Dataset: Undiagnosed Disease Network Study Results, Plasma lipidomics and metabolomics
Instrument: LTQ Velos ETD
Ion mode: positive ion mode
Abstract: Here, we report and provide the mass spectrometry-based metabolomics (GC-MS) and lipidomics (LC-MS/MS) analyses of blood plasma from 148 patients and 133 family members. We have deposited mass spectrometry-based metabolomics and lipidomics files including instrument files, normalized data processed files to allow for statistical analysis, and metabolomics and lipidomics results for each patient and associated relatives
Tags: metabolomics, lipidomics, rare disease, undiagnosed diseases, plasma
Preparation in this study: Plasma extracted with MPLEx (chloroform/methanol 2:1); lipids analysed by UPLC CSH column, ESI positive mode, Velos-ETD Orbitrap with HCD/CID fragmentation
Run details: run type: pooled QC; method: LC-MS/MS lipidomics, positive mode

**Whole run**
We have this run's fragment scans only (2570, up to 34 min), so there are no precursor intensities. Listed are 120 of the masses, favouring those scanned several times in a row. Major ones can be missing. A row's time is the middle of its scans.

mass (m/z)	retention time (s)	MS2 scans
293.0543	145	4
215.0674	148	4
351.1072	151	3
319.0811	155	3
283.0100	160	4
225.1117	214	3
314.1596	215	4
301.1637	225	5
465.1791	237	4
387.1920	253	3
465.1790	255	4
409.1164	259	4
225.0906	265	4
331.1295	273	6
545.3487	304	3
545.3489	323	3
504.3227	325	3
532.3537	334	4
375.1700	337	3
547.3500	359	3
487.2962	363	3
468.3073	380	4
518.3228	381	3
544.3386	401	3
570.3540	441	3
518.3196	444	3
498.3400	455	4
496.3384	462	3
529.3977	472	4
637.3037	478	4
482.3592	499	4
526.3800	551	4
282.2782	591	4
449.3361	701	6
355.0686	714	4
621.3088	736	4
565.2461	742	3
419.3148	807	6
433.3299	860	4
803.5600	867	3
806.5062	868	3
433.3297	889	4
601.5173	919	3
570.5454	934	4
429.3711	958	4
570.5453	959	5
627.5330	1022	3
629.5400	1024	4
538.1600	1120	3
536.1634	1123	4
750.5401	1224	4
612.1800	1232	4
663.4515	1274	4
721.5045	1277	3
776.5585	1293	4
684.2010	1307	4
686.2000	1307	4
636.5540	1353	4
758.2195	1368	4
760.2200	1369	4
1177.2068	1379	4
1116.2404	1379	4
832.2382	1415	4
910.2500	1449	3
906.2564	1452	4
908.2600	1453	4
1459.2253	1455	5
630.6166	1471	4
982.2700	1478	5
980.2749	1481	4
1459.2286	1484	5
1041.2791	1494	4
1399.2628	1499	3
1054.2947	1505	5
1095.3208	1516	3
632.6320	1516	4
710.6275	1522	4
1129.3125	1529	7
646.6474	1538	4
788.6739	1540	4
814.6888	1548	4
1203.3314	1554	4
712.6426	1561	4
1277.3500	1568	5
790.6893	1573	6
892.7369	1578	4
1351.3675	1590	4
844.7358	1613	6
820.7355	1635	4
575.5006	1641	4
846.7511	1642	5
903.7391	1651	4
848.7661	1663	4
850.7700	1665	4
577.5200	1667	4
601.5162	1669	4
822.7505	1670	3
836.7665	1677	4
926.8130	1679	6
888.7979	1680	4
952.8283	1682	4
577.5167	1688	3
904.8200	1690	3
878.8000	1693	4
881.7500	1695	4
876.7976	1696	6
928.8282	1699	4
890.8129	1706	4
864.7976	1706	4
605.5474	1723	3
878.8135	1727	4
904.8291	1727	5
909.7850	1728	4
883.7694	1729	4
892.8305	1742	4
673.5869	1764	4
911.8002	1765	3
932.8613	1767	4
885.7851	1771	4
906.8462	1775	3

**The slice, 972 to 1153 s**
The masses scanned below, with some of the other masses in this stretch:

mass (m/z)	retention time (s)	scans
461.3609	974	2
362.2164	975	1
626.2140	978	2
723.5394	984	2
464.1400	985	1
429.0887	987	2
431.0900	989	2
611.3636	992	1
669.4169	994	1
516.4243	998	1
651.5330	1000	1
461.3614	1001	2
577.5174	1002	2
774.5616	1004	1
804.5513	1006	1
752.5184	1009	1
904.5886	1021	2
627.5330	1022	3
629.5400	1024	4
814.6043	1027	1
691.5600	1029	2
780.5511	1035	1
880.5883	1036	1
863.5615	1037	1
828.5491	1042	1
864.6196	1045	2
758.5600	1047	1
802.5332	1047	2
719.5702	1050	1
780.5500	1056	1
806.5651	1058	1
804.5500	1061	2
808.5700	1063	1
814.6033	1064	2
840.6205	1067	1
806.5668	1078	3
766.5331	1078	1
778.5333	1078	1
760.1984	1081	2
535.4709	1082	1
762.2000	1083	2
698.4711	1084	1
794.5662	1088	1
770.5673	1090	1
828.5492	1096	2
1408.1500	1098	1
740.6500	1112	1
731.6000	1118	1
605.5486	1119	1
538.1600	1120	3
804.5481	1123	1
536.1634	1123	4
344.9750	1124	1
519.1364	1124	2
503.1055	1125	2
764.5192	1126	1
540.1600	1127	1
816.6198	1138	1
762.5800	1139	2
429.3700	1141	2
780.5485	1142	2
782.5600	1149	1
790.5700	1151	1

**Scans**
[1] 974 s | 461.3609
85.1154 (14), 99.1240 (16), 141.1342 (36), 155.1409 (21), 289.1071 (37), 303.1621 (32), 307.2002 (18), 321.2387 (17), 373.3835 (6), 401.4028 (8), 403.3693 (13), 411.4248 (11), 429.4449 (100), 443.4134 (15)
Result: Tentative composition C29H49O4+. A better scan would help confirm this. Much of the strong signal is not assigned to this ion.

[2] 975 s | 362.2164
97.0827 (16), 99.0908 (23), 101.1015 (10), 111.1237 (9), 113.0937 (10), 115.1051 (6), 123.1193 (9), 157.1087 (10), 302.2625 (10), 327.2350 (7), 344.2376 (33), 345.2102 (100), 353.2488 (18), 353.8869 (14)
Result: Ion formula C17H32NO7+; adduct and structure open. A better scan would help confirm this.

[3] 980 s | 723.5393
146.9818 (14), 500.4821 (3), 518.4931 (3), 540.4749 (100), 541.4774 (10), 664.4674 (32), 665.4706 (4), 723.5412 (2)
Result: Tentatively the lipid SM 34:2;O2 (C39H77N2O6P, [M+Na]+).
Peak formulas, by exact mass: 146.9818: C2H5NaO4P+; 664.4674: C36H68NNaO6P+; 723.5412: C39H77N2NaO6P+ precursor

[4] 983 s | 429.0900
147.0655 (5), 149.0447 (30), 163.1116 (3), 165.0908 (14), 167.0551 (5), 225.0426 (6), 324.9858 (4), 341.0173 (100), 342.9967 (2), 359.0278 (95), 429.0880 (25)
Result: Likely siloxane background ion.

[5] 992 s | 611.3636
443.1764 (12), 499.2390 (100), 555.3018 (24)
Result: Tentative composition C40H52O3P+. Likely class: Benzene and substituted derivatives.
Structure candidates for C40H51O3P [M+H]+, most likely first: 0.10 CC(C)(C)c1ccc(OP(Oc2ccc(-c3ccccc3)cc2)Oc2ccc(C(C)(C)C)cc2C(C)(C)C)c(C(C)(C)C)c1 (in silico); 0.90 other
Peak formulas, by exact mass: 443.1764: C28H28O3P+; 499.2390: C32H36O3P+; 555.3018: C36H44O3P+

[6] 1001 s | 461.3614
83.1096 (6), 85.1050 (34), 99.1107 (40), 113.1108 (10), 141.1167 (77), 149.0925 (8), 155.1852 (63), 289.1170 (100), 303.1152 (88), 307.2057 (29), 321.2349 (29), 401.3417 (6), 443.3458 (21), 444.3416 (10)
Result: Ion formula C29H49O4+; adduct and structure open. A better scan would help confirm this. Much of the strong signal is not assigned to this ion.

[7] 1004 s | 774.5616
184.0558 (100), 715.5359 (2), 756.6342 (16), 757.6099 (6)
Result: Tentative composition C42H81NO9P+. A better scan would help confirm this. Much of the strong signal is not assigned to this ion.

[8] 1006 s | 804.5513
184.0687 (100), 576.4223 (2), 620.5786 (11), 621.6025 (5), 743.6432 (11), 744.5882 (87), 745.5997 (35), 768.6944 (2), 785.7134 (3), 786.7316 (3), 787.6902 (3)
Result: Ion formula C46H79NO8P+; adduct and structure open. Much of the strong signal is not assigned to this ion.

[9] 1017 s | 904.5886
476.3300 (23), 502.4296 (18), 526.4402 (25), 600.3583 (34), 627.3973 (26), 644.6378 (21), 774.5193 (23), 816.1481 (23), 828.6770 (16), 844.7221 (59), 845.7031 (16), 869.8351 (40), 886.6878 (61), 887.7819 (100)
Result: Tentative composition C47H87NO13P+. A better scan would help confirm this.

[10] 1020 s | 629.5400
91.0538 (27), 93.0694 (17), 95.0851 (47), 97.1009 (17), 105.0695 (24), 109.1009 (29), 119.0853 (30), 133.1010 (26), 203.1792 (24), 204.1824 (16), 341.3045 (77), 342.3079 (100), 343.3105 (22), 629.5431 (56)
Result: Tentative composition C41H71O4+. What was isolated is the M+2 isotope of that ion.

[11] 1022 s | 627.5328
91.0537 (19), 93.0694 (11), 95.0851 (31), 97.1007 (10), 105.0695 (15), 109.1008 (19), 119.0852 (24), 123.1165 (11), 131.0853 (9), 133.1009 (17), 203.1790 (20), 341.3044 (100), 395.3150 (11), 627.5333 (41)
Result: Tentative composition C41H71O4+.
Peak formulas, by exact mass: 91.0537: C7H7+; 93.0694: C7H9+; 95.0851: C7H11+; 97.1007: C7H13+; 105.0695: C8H9+; 109.1008: C8H13+; 119.0852: C9H11+; 123.1165: C9H15+; 131.0853: C10H11+; 133.1009: C10H13+; 203.1790: C15H23+; 341.3044: C21H41O3+; 395.3150: C24H43O4+; 627.5333: C41H71O4+ precursor

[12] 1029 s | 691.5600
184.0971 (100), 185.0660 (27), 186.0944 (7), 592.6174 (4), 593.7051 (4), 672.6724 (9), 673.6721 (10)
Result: Likely inorganic or metal-containing ion. A better scan would help confirm this.

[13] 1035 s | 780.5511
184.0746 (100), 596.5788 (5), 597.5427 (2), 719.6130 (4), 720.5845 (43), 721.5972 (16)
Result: Likely the lipid PC 36:5 (C44H78NO8P, [M+H]+).
Peak formulas, by exact mass: 184.0746: C12H10NO+

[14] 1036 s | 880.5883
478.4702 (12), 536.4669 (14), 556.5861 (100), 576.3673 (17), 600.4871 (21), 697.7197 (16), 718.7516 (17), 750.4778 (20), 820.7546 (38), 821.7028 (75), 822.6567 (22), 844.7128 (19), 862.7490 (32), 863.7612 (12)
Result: Tentative composition C45H87NO13P+. A better scan would help confirm this.

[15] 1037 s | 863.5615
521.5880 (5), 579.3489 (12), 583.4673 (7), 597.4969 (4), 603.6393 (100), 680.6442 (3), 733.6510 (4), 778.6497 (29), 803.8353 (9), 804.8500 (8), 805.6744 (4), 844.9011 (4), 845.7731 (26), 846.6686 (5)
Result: Tentative composition C45H84O13P+. A better scan would help confirm this.

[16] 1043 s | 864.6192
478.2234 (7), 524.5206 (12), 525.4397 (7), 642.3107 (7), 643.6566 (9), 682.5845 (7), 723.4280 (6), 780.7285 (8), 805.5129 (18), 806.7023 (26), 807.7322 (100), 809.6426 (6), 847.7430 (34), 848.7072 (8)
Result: Tentative composition C46H90NO11S+. A better scan would help confirm this. Much of the strong signal is not assigned to this ion.

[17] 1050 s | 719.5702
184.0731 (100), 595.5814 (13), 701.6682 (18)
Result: Tentatively the lipid SM 34:1;O3 (C39H79N2O7P, [M+H]+). A better scan would help confirm this.
Peak formulas, by exact mass: 184.0731: C5H15NO4P+

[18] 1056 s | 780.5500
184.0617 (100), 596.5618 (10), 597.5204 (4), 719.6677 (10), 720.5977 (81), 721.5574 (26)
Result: Tentative composition C44H79NO8P+. A better scan would help confirm this.

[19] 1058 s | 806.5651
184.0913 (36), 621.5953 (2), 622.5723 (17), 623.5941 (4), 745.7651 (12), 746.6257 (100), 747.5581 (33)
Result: Tentative composition C46H81NO8P+. A better scan would help confirm this. Much of the strong signal is not assigned to this ion.

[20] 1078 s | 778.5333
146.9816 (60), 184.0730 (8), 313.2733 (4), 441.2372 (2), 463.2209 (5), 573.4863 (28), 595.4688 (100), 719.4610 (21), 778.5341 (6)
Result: Tentative composition C42H78NNaO8P+.
Peak formulas, by exact mass: 146.9816: C2H5NaO4P+; 463.2209: C23H37NaO6P+; 719.4610: C39H69NaO8P+; 778.5341: C42H78NNaO8P+ precursor

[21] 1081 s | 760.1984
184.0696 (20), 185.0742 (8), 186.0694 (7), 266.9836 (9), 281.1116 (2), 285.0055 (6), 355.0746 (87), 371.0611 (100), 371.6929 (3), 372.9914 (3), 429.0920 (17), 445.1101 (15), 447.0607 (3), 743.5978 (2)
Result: Likely siloxane background ion. A better scan would help confirm this.

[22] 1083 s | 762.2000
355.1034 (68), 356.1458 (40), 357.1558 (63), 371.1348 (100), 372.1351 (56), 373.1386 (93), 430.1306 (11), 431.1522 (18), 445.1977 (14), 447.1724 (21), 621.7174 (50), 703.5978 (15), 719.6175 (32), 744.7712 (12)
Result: Likely siloxane background ion. A better scan would help confirm this.

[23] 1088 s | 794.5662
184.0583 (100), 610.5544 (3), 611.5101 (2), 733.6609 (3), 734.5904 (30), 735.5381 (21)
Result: Tentative composition C45H81NO8P+. A better scan would help confirm this.

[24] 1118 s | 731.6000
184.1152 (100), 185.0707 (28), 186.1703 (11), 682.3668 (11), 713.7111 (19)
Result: Tentative composition C41H84N2O6P+. A better scan would help confirm this. Much of the strong signal is not assigned to this ion.

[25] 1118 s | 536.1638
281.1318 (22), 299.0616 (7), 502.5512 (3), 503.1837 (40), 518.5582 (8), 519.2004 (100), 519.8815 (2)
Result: Likely siloxane background ion. A better scan would help confirm this.

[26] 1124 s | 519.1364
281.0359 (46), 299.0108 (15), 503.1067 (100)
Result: Likely siloxane background ion. A better scan would help confirm this.

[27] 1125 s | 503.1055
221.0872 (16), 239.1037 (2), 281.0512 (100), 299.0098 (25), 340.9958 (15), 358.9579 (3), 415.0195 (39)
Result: Likely siloxane background ion. A better scan would help confirm this.

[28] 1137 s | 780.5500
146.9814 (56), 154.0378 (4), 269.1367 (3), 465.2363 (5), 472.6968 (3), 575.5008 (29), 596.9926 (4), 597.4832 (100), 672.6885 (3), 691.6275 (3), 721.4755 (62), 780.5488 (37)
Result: Ion C42H80NNaO8P+, likely [M+Na]+ of C42H80NO8P; structure open. Likely class: Glycerophospholipids.
Peak formulas, by exact mass: 146.9814: C2H5NaO4P+; 465.2363: C23H39NaO6P+; 721.4755: C39H71NaO8P+; 780.5488: C42H80NNaO8P+ precursor

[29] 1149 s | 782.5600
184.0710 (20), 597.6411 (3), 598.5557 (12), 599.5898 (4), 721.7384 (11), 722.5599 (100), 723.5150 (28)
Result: Tentatively the lipid PC 34:1 (C42H82NO8P, [M+Na]+). A better scan would help confirm this.
Peak formulas, by exact mass: 598.5557: C40H72NO2+

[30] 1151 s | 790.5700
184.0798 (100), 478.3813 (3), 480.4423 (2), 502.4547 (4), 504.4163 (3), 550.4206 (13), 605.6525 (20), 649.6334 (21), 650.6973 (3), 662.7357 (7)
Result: Tentative composition C46H81NO7P+. A better scan would help confirm this.

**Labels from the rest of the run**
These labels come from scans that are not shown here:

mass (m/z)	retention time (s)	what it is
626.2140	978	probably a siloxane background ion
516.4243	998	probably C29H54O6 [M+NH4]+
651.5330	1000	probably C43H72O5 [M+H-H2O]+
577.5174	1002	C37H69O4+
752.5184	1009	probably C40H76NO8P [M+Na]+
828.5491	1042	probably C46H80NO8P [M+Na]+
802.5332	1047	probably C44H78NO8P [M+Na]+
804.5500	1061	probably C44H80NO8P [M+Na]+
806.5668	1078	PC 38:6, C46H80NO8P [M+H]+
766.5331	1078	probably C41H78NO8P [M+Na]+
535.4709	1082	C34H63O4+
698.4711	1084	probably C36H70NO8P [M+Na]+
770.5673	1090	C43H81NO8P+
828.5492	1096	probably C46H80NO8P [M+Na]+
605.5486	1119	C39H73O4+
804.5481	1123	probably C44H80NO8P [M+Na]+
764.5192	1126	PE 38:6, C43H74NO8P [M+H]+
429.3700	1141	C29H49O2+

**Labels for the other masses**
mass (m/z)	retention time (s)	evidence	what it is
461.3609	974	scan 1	tentatively C29H49O4+ (the spectrum may be mixed)
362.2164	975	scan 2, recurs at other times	probably C17H32NO7+ (perhaps background, or a peak's tail)
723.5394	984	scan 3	tentatively SM 34:2;O2, C39H77N2O6P [M+Na]+
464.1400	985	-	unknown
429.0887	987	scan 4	probably a siloxane background ion
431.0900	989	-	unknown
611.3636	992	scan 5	tentatively C40H52O3P+
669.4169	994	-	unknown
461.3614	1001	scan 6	probably C29H49O4+ (the spectrum may be mixed)
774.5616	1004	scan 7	tentatively C42H81NO9P+ (the spectrum may be mixed)
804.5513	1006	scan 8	probably C46H79NO8P+ (the spectrum may be mixed)
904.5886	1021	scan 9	tentatively C47H87NO13P+
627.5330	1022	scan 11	tentatively C41H71O4+
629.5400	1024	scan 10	perhaps an isotope peak of C41H71O4+
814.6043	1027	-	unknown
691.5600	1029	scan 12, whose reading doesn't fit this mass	unknown
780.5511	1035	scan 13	likely PC 36:5, C44H78NO8P [M+H]+
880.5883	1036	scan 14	tentatively C45H87NO13P+
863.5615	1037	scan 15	tentatively C45H84O13P+
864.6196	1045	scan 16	tentatively C46H90NO11S+ (the spectrum may be mixed)
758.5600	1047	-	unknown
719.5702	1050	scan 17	tentatively SM 34:1;O3, C39H79N2O7P [M+H]+
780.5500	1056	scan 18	tentatively C44H79NO8P+
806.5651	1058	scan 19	tentatively C46H81NO8P+ (the spectrum may be mixed)
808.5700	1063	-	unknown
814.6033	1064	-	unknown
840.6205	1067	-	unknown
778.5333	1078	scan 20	tentatively C42H78NNaO8P+
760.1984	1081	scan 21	probably a siloxane background ion
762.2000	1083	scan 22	probably a siloxane background ion
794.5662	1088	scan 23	tentatively C45H81NO8P+
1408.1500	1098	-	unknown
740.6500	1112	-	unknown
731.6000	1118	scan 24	tentatively C41H84N2O6P+ (the spectrum may be mixed)
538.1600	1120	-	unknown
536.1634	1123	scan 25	probably a siloxane background ion
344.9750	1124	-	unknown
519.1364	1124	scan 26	probably a siloxane background ion
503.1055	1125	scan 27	probably a siloxane background ion
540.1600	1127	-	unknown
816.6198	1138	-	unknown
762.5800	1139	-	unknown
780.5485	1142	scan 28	probably C42H80NO8P [M+Na]+
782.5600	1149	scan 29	tentatively PC 34:1, C42H82NO8P [M+Na]+
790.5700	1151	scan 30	tentatively C46H81NO7P+